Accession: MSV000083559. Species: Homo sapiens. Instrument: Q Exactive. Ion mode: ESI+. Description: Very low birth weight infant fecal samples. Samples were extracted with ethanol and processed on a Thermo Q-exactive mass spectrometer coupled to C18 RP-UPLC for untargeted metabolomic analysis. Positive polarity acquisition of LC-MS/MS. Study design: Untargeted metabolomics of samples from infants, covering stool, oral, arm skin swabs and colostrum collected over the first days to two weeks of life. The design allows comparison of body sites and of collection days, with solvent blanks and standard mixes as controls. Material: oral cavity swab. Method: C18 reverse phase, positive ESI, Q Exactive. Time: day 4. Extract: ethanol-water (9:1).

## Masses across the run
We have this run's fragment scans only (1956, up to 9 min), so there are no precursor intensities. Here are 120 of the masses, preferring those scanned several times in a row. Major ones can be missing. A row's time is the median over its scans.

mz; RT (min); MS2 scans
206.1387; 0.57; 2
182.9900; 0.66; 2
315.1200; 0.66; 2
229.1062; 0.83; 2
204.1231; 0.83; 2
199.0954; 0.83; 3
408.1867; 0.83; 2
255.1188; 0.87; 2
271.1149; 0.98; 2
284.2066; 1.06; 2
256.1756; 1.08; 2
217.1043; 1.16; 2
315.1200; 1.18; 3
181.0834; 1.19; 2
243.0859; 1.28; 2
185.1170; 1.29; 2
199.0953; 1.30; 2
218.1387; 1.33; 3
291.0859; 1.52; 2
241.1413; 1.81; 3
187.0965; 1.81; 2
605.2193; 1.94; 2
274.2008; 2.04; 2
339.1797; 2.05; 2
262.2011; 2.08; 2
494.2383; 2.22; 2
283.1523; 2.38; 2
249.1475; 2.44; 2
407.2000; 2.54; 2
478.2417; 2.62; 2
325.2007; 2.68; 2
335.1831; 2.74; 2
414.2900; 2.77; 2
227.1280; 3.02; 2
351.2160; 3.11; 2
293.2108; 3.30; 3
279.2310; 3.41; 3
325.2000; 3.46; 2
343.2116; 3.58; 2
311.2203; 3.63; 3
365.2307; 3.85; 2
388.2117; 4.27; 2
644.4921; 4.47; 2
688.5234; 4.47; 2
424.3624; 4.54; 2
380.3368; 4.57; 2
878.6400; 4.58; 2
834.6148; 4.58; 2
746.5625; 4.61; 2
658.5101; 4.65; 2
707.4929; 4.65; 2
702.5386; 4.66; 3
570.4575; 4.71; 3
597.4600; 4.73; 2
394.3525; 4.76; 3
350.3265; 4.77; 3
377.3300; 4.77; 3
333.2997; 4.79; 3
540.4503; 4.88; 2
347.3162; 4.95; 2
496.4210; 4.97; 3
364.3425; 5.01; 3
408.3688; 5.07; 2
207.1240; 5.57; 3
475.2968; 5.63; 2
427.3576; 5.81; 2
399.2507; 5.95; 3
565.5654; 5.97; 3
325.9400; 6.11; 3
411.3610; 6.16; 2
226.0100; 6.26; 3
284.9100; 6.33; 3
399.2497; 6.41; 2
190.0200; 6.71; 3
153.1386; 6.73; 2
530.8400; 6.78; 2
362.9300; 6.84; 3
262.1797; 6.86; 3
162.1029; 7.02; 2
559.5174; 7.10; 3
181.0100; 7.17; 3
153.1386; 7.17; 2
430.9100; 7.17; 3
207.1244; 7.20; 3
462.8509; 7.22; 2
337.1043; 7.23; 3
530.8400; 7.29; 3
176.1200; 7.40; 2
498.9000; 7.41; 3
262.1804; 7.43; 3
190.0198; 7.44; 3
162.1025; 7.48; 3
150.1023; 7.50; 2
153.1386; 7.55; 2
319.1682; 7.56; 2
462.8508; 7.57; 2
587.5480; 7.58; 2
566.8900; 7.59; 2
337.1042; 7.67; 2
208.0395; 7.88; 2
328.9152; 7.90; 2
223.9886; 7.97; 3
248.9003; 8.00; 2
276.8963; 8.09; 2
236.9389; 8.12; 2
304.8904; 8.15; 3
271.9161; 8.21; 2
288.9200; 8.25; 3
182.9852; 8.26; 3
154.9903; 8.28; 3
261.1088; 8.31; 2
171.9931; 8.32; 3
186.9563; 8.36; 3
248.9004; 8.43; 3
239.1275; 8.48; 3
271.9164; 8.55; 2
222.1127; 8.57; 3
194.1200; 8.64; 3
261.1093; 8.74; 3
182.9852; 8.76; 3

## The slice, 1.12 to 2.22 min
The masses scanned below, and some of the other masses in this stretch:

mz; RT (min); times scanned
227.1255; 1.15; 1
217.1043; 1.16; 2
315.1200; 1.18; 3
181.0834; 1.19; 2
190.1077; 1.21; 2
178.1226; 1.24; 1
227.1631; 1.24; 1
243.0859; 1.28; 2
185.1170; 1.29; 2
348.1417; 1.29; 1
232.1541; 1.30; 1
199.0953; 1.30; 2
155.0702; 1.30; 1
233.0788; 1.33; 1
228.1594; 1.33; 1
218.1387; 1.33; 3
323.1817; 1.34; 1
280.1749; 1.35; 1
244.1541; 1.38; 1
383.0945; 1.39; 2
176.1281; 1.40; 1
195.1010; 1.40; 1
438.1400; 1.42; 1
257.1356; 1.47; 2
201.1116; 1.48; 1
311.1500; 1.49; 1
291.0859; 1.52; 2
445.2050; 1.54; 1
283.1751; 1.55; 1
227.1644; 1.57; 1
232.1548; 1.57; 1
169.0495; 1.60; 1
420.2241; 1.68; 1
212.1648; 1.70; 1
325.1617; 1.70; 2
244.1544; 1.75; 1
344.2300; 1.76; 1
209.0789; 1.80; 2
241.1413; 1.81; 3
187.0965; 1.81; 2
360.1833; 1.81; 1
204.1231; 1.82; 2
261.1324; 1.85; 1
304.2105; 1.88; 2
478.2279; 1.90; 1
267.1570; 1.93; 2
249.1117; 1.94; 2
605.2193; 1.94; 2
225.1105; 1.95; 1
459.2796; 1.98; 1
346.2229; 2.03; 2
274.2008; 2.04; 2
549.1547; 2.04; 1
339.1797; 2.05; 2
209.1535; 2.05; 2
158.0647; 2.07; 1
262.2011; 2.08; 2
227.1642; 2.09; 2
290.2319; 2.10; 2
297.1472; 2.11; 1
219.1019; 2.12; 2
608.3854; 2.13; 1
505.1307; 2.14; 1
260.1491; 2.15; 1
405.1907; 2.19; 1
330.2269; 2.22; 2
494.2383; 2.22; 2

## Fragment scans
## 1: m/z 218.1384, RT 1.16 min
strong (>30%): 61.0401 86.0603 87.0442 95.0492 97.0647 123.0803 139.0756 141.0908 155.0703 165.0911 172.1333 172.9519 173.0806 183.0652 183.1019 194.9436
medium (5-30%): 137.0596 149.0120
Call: The ion is C10H20NO4+. Estimated probability 1.00.
Assigned peaks: 87.0442: C4H7O2+; 95.0492: C6H7O+; 97.0647: C6H9O+; 123.0803: C8H11O+; 137.0596: C8H9O2+; 139.0756: C8H11O2+; 141.0908: C8H13O2+ loss of C2H7NO2; 155.0703: C8H11O3+; 165.0911: C10H13O2+ loss of 2 H2O + NH3; 172.1333: C9H18NO2+ loss of CH2O2; 173.0806: C8H13O4+ loss of C2H7N; 183.1019: C10H15O3+ loss of H2O + NH3

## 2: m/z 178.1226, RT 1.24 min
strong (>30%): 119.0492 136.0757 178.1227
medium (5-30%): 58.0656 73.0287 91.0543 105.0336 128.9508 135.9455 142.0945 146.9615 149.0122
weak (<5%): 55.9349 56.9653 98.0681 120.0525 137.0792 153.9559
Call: The ion is C11H16NO+. Estimated probability 1.00.
Assigned peaks: 58.0656: C3H8N+; 91.0543: C7H7+ loss of C4H9NO; 105.0336: C7H5O+ loss of C4H11N; 119.0492: C8H7O+ loss of C3H9N; 136.0757: C8H10NO+ loss of C3H6; 178.1227: C11H16NO+ precursor
Structure candidates, most likely first: Deterenol, CC(C)NCC(O)c1ccc(O)cc1 as [M+H-H2O]+, p=16%; trimethyl(phenacyl)azanium, C[N+](C)(C)CC(=O)c1ccccc1 as [M]+, p=9%; other, p=75%

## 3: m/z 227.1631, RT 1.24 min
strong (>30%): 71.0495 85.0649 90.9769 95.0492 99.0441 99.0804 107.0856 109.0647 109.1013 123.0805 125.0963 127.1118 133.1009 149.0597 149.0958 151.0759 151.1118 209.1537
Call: Level 4: C13H23O3+.
Assigned peaks: 71.0495: C4H7O+; 85.0649: C5H9O+; 95.0492: C6H7O+; 99.0441: C5H7O2+; 99.0804: C6H11O+; 107.0856: C8H11+; 109.0647: C7H9O+; 109.1013: C8H13+; 123.0805: C8H11O+; 125.0963: C8H13O+; 127.1118: C8H15O+; 133.1009: C10H13+; 149.0958: C10H13O+; 151.1118: C10H15O+ loss of C3H8O2; 209.1537: C13H21O2+ loss of H2O

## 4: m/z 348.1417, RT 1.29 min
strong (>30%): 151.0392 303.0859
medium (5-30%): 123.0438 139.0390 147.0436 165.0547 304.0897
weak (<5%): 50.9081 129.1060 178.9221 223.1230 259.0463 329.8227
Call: The ion is C18H22NO6+. Estimated probability 0.98. Class: Flavonoids.
Assigned peaks: 123.0438: C7H7O2+; 139.0390: C7H7O3+; 147.0436: C9H7O2+; 151.0392: C8H7O3+; 165.0547: C9H9O3+; 303.0859: C16H15O6+ loss of C2H7N

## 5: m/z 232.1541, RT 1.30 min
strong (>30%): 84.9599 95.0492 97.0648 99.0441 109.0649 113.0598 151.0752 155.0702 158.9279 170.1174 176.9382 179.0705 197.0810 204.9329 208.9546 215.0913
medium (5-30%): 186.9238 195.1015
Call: The ion is C11H22NO4+. Estimated probability 0.90.
Assigned peaks: 95.0492: C6H7O+; 97.0648: C6H9O+; 99.0441: C5H7O2+; 109.0649: C7H9O+; 113.0598: C6H9O2+; 151.0752: C9H11O2+; 155.0702: C8H11O3+; 170.1174: C9H16NO2+ loss of C2H6O2

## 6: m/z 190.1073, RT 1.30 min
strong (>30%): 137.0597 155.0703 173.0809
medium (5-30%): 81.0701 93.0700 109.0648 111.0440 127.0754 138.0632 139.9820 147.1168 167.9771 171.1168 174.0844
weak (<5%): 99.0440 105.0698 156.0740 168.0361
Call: C8H16NO4+; most likely C8H12O4 as [M+NH4]+. No structure assigned. Estimated probability 0.95.
Assigned peaks: 81.0701: C6H9+; 93.0700: C7H9+; 109.0648: C7H9O+; 111.0440: C6H7O2+; 127.0754: C7H11O2+ loss of CH5NO2; 137.0597: C8H9O2+ loss of 2 H2O + NH3; 155.0703: C8H11O3+ loss of H2O + NH3; 173.0809: C8H13O4+ loss of NH3

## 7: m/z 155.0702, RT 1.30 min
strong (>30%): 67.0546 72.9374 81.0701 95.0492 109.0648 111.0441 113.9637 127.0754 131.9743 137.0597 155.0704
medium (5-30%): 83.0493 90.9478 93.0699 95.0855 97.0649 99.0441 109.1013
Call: The ion is C8H11O3+. Estimated probability 1.00.
Assigned peaks: 67.0546: C5H7+ loss of C3H4O3; 81.0701: C6H9+ loss of C2H2O3; 83.0493: C5H7O+ loss of C3H4O2; 93.0699: C7H9+ loss of CH2O3; 95.0492: C6H7O+ loss of C2H4O2; 97.0649: C6H9O+ loss of C2H2O2; 99.0441: C5H7O2+ loss of C3H4O; 109.0648: C7H9O+ loss of CH2O2; 111.0441: C6H7O2+ loss of C2H4O; 127.0754: C7H11O2+ loss of CO; 137.0597: C8H9O2+ loss of H2O; 155.0704: C8H11O3+ precursor

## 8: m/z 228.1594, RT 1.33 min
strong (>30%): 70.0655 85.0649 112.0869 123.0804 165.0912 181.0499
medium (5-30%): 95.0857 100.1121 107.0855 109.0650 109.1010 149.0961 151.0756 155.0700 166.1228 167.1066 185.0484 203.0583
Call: The ion is C12H22NO3+. Estimated probability 1.00.
Assigned peaks: 85.0649: C5H9O+; 95.0857: C7H11+; 107.0855: C8H11+; 109.0650: C7H9O+; 109.1010: C8H13+; 123.0804: C8H11O+; 149.0961: C10H13O+; 151.0756: C9H11O2+; 155.0700: C8H11O3+ loss of C4H11N; 165.0912: C10H13O2+; 166.1228: C10H16NO+ loss of C2H6O2; 167.1066: C10H15O2+ loss of C2H7NO

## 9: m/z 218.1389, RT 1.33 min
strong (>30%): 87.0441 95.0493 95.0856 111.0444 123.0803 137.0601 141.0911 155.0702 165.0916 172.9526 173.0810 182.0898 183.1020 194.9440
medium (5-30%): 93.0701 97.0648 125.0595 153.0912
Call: The ion is C10H20NO4+. Estimated probability 0.93.
Assigned peaks: 87.0441: C4H7O2+; 93.0701: C7H9+; 95.0493: C6H7O+; 95.0856: C7H11+; 97.0648: C6H9O+; 111.0444: C6H7O2+; 123.0803: C8H11O+; 125.0595: C7H9O2+; 137.0601: C8H9O2+; 141.0911: C8H13O2+ loss of C2H7NO2; 153.0912: C9H13O2+; 155.0702: C8H11O3+; 165.0916: C10H13O2+ loss of 2 H2O + NH3; 173.0810: C8H13O4+ loss of C2H7N; 183.1020: C10H15O3+ loss of H2O + NH3

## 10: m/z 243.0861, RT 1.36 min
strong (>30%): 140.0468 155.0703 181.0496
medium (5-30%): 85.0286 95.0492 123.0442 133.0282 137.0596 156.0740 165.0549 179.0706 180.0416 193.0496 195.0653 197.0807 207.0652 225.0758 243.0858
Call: C11H15O6+; most likely C11H14O6 as [M+H]+. No structure assigned. Estimated probability 0.97. Class: Organooxygen compounds.
Assigned peaks: 85.0286: C4H5O2+; 95.0492: C6H7O+; 123.0442: C7H7O2+; 133.0282: C8H5O2+; 137.0596: C8H9O2+; 140.0468: C7H8O3+•; 155.0703: C8H11O3+ loss of C3H4O3; 165.0549: C9H9O3+ loss of C2H6O3; 179.0706: C10H11O3+ loss of CH2O2 + H2O; 181.0496: C9H9O4+ loss of C2H6O2; 193.0496: C10H9O4+; 195.0653: C10H11O4+ loss of CH4O2; 197.0807: C10H13O4+ loss of CH2O2; 207.0652: C11H11O4+ loss of 2 H2O; 225.0758: C11H13O5+ loss of H2O; 243.0858: C11H15O6+ precursor
Structure candidates for C11H14O6 [M+H]+, most likely first: 2,3-dihydroxy-1-(4-hydroxy-3,5-dimethoxyphenyl)propan-1-one, COc1cc(C(=O)C(O)CO)cc(OC)c1O, p=48%; methyl 2-hydroxy-2-(4-hydroxy-3,5-dimethoxyphenyl)acetate, COC(=O)C(O)c1cc(OC)c(O)c(OC)c1, p=4%; other, p=48%

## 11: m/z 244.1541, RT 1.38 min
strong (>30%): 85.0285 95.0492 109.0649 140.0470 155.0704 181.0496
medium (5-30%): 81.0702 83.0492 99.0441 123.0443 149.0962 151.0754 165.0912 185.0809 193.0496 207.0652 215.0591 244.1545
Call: C12H22NO4+; most likely C12H18O4 as [M+NH4]+. No structure assigned. Estimated probability 0.95.
Assigned peaks: 81.0702: C6H9+; 83.0492: C5H7O+; 85.0285: C4H5O2+; 95.0492: C6H7O+; 99.0441: C5H7O2+; 109.0649: C7H9O+; 123.0443: C7H7O2+; 140.0470: C7H8O3+•; 149.0962: C10H13O+; 151.0754: C9H11O2+; 155.0704: C8H11O3+ loss of C4H11NO; 165.0912: C10H13O2+; 185.0809: C9H13O4+ loss of C3H9N; 244.1545: C12H22NO4+ precursor

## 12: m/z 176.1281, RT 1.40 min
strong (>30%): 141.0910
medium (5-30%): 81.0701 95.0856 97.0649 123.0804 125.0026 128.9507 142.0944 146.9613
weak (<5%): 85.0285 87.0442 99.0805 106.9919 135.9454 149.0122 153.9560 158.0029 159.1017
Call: C8H18NO3+; most likely C8H14O3 as [M+NH4]+. No structure assigned. Estimated probability 0.95.
Assigned peaks: 81.0701: C6H9+; 95.0856: C7H11+; 97.0649: C6H9O+; 123.0804: C8H11O+ loss of 2 H2O + NH3; 141.0910: C8H13O2+ loss of H2O + NH3
Structure candidates for C8H14O3 [M+NH4]+, most likely first: 5-ethyl-5-[(1R)-1-hydroxyethyl]oxolan-2-one, CCC1(C(C)O)CCC(=O)O1, p=5%; 4-ethyl-5-oxohexanoic acid, CCC(CCC(=O)O)C(C)=O, p=5%; 6-(1-hydroxyethyl)-5-methyloxan-2-one, CC(O)C1OC(=O)CCC1C, p=4%; other, p=86%

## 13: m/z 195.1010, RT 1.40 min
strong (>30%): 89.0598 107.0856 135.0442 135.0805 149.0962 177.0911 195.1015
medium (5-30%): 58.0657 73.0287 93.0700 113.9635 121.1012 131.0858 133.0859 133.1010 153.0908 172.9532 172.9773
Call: The ion is C11H15O3+. Estimated probability 1.00.
Assigned peaks: 73.0287: C3H5O2+; 93.0700: C7H9+; 107.0856: C8H11+ loss of C3H4O3; 121.1012: C9H13+ loss of C2H2O3; 131.0858: C10H11+ loss of CH2O2 + H2O; 133.1010: C10H13+ loss of CH2O3; 135.0442: C8H7O2+ loss of C3H8O; 135.0805: C9H11O+ loss of C2H4O2; 149.0962: C10H13O+ loss of CH2O2; 153.0908: C9H13O2+ loss of C2H2O; 177.0911: C11H13O2+ loss of H2O; 195.1015: C11H15O3+ precursor

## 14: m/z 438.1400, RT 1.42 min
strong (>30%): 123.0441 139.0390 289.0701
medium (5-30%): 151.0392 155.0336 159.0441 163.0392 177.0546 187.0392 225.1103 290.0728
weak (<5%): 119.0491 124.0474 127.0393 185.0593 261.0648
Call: C20H24NO10+; most likely C20H20O10 as [M+NH4]+. No structure assigned. Estimated probability 0.98. Class: Flavonoids.
Assigned peaks: 123.0441: C7H7O2+; 139.0390: C7H7O3+; 151.0392: C8H7O3+; 155.0336: C7H7O4+; 159.0441: C10H7O2+; 163.0392: C9H7O3+; 177.0546: C10H9O3+; 187.0392: C11H7O3+; 289.0701: C15H13O6+

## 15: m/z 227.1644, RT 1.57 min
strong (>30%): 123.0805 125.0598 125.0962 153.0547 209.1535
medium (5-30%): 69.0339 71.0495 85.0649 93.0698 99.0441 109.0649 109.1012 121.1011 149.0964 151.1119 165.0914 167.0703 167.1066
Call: The ion is C13H23O3+. Estimated probability 1.00.
Assigned peaks: 69.0339: C4H5O+; 71.0495: C4H7O+; 85.0649: C5H9O+; 93.0698: C7H9+; 99.0441: C5H7O2+; 109.0649: C7H9O+; 109.1012: C8H13+; 121.1011: C9H13+; 123.0805: C8H11O+; 125.0598: C7H9O2+; 125.0962: C8H13O+; 149.0964: C10H13O+; 151.1119: C10H15O+ loss of C3H8O2; 165.0914: C10H13O2+; 167.1066: C10H15O2+ loss of C3H8O; 209.1535: C13H21O2+ loss of H2O

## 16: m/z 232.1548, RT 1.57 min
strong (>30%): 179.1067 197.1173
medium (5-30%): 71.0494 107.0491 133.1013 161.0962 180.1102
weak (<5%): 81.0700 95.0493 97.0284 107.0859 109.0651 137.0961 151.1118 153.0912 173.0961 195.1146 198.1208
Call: C11H22NO4+; most likely C11H18O4 as [M+NH4]+. No structure assigned. Estimated probability 0.99.
Assigned peaks: 71.0494: C4H7O+; 107.0491: C7H7O+; 109.0651: C7H9O+; 133.1013: C10H13+; 137.0961: C9H13O+; 161.0962: C11H13O+; 179.1067: C11H15O2+ loss of 2 H2O + NH3; 197.1173: C11H17O3+ loss of H2O + NH3

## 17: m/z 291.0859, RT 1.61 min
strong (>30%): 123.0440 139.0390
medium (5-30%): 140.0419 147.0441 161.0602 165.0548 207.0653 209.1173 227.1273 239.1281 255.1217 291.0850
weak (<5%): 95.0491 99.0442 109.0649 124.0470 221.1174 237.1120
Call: C15H14O6, [M+H]+: epicatechin or an isomer (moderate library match). Oc1cc(O)c2c(c1)OC(c1ccc(O)c(O)c1)C(O)C2 Alternative with the same formula: 3`,4,4`,5,7-Pentahydroxyflavan (Oc1cc(O)c2c(c1)OC(c1ccc(O)c(O)c1)CC2O). Compound class: Phenylpropanoids and polyketides / Flavonoids.
Assigned peaks: 95.0491: C6H7O+; 123.0440: C7H7O2+; 139.0390: C7H7O3+; 147.0441: C9H7O2+; 161.0602: C10H9O2+; 165.0548: C9H9O3+; 207.0653: C11H11O4+ loss of C4H4O2; 291.0850: C15H15O6+ precursor

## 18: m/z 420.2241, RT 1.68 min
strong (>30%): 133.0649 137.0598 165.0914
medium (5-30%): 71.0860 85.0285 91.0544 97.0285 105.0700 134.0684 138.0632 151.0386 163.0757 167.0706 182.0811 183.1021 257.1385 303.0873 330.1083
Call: Ion formula probably C19H34NO9+. Estimated probability 0.66.
Assigned peaks: 71.0860: C5H11+; 85.0285: C4H5O2+; 91.0544: C7H7+; 97.0285: C5H5O2+; 105.0700: C8H9+; 133.0649: C9H9O+; 137.0598: C8H9O2+; 151.0386: C8H7O3+; 163.0757: C10H11O2+; 165.0914: C10H13O2+; 167.0706: C9H11O3+; 182.0811: C9H12NO3+; 183.1021: C10H15O3+; 257.1385: C13H21O5+

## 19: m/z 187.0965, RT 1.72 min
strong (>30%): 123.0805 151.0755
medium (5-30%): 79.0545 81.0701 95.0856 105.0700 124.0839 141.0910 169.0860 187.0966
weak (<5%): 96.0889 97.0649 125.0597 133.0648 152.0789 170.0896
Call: The ion is C9H15O4+. Estimated probability 1.00.
Assigned peaks: 79.0545: C6H7+; 81.0701: C6H9+; 95.0856: C7H11+ loss of C2H4O4; 105.0700: C8H9+; 123.0805: C8H11O+ loss of CH2O2 + H2O; 141.0910: C8H13O2+ loss of CH2O2; 151.0755: C9H11O2+ loss of 2 H2O; 169.0860: C9H13O3+ loss of H2O; 187.0966: C9H15O4+ precursor

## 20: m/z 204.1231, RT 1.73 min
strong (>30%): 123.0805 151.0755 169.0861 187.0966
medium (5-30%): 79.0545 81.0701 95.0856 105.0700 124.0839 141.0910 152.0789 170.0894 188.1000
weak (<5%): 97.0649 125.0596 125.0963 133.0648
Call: The ion is C9H18NO4+. Estimated probability 1.00.
Assigned peaks: 79.0545: C6H7+; 81.0701: C6H9+; 95.0856: C7H11+; 105.0700: C8H9+; 123.0805: C8H11O+; 141.0910: C8H13O2+ loss of CH5NO2; 151.0755: C9H11O2+ loss of 2 H2O + NH3; 169.0861: C9H13O3+ loss of H2O + NH3; 187.0966: C9H15O4+ loss of NH3

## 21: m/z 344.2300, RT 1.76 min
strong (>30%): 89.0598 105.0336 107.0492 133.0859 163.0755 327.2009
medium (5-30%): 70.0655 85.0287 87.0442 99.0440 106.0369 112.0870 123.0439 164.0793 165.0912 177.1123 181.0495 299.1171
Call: Tentatively heptaethylene glycol, OCCOCCOCCOCCOCCOCCOCCO (C14H30O8, [M+NH4]+). Estimated probability 0.64.
Assigned peaks: 85.0287: C4H5O2+; 87.0442: C4H7O2+; 89.0598: C4H9O2+; 99.0440: C5H7O2+; 105.0336: C7H5O+; 107.0492: C7H7O+; 123.0439: C7H7O2+; 133.0859: C6H13O3+; 163.0755: C10H11O2+; 165.0912: C10H13O2+; 177.1123: C8H17O4+; 327.2009: C14H31O8+ loss of NH3
Structure candidates for C14H30O8 [M+NH4]+, most likely first: heptaethylene glycol, OCCOCCOCCOCCOCCOCCOCCO, p=64%; other, p=36%

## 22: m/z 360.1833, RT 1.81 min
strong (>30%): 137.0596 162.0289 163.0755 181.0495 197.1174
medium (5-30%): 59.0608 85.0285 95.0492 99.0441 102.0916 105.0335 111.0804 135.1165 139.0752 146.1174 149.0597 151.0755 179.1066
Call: Ion formula probably C20H26NO5+. A better scan would help confirm this. Estimated probability 0.67.
Assigned peaks: 85.0285: C4H5O2+; 95.0492: C6H7O+; 99.0441: C5H7O2+; 105.0335: C7H5O+; 111.0804: C7H11O+; 135.1165: C10H15+; 137.0596: C8H9O2+; 139.0752: C8H11O2+; 149.0597: C9H9O2+; 151.0755: C9H11O2+; 163.0755: C10H11O2+; 179.1066: C11H15O2+; 181.0495: C9H9O4+; 197.1174: C11H17O3+

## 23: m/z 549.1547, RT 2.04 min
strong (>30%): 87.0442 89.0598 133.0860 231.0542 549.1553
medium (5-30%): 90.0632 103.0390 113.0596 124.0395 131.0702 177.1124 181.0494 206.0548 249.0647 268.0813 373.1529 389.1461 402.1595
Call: By mass alone: 103.0390 C4H7O3+, 89.0598 C4H9O2+, 87.0442 C4H7O2+. Possible markers: 89.0598 (polyethylene glycol unit).

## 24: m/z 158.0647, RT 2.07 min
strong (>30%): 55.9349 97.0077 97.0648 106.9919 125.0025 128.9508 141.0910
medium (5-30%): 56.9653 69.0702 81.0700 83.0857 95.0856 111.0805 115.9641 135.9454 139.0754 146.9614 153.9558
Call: By mass alone: 95.0856 C7H11+, 83.0857 C6H11+, 81.0700 C6H9+, 69.0702 C5H9+.

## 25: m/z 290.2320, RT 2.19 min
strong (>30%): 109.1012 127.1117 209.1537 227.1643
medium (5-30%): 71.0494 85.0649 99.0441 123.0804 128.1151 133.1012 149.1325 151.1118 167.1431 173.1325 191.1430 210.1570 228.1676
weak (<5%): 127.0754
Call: C15H32NO4+; most likely C15H28O4 as [M+NH4]+. No structure assigned. Estimated probability 0.85.
Assigned peaks: 71.0494: C4H7O+; 85.0649: C5H9O+; 99.0441: C5H7O2+; 109.1012: C8H13+; 123.0804: C8H11O+; 127.0754: C7H11O2+; 127.1117: C8H15O+; 133.1012: C10H13+; 149.1325: C11H17+; 151.1118: C10H15O+; 173.1325: C13H17+; 191.1430: C13H19O+; 209.1537: C13H21O2+; 227.1643: C13H23O3+

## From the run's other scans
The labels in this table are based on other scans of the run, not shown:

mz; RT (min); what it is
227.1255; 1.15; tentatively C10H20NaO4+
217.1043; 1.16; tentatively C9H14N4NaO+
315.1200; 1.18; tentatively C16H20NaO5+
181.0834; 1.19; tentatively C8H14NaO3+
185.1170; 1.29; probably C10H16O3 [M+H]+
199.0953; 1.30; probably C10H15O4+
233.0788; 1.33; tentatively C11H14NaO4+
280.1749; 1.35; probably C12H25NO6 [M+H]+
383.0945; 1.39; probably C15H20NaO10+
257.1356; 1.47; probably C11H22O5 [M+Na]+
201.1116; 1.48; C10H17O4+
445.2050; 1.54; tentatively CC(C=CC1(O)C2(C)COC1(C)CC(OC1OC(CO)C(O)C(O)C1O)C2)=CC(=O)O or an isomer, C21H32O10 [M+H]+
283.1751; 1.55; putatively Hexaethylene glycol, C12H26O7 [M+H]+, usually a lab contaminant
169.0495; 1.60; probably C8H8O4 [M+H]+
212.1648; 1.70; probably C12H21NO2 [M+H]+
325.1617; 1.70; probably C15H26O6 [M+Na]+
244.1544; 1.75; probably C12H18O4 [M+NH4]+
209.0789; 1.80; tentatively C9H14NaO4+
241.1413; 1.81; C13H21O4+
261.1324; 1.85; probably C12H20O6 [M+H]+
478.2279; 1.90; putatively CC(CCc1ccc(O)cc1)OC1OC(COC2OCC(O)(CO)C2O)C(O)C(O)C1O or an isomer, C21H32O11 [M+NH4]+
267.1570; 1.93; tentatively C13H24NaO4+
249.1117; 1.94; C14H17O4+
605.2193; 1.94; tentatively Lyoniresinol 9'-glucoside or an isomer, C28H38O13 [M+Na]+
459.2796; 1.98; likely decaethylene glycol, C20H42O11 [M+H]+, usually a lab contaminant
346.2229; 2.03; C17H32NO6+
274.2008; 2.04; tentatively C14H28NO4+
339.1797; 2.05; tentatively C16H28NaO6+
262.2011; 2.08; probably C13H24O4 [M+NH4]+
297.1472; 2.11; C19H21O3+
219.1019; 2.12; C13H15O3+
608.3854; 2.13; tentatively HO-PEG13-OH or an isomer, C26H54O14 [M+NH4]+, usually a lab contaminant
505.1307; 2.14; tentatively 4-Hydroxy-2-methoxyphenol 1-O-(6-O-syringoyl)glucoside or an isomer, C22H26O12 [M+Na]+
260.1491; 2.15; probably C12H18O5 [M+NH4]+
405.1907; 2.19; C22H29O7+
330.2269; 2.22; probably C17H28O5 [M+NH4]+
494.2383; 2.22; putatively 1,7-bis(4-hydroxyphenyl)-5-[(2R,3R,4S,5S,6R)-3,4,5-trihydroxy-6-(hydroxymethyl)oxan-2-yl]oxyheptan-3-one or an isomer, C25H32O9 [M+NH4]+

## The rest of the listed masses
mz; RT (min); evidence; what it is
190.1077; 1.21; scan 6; probably C8H12O4 [M+NH4]+
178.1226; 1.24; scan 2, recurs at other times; C11H16NO+ (perhaps background, or a peak's tail)
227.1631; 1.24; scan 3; C13H23O3+
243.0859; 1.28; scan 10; probably C11H14O6 [M+H]+
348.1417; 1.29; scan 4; C18H22NO6+
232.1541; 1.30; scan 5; C11H22NO4+
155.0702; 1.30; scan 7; C8H11O3+
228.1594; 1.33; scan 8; C12H22NO3+
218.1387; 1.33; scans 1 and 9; C10H20NO4+
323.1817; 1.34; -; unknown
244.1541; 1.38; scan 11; probably C12H18O4 [M+NH4]+
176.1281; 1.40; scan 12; probably C8H14O3 [M+NH4]+
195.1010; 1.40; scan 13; C11H15O3+
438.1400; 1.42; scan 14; probably C20H20O10 [M+NH4]+
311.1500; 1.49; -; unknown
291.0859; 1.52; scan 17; tentatively epicatechin or an isomer, C15H14O6 [M+H]+
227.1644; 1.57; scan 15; C13H23O3+
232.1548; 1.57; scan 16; probably C11H18O4 [M+NH4]+
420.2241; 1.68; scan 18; tentatively C19H34NO9+
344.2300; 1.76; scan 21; tentatively heptaethylene glycol, C14H30O8 [M+NH4]+, usually a lab contaminant
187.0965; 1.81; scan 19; C9H15O4+
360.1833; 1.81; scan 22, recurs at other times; tentatively C20H26NO5+ (perhaps background, or a peak's tail)
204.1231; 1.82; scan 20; C9H18NO4+
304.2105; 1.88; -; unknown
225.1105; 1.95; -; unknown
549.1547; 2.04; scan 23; unknown
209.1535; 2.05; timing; probably [M+H-2H2O]+ of the molecule that gives 262.2011 (C13H24O4)
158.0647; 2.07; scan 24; unknown
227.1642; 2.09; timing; probably [M+H-H2O]+ of the molecule that gives 262.2011 (C13H24O4)
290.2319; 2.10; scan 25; probably C15H28O4 [M+NH4]+

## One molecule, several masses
- At 2.08 min, 3 masses probably come from one molecule, C13H24O4: 262.2011 [M+NH4]+, 227.1642 [M+H-H2O]+ and 209.1535 [M+H-2H2O]+.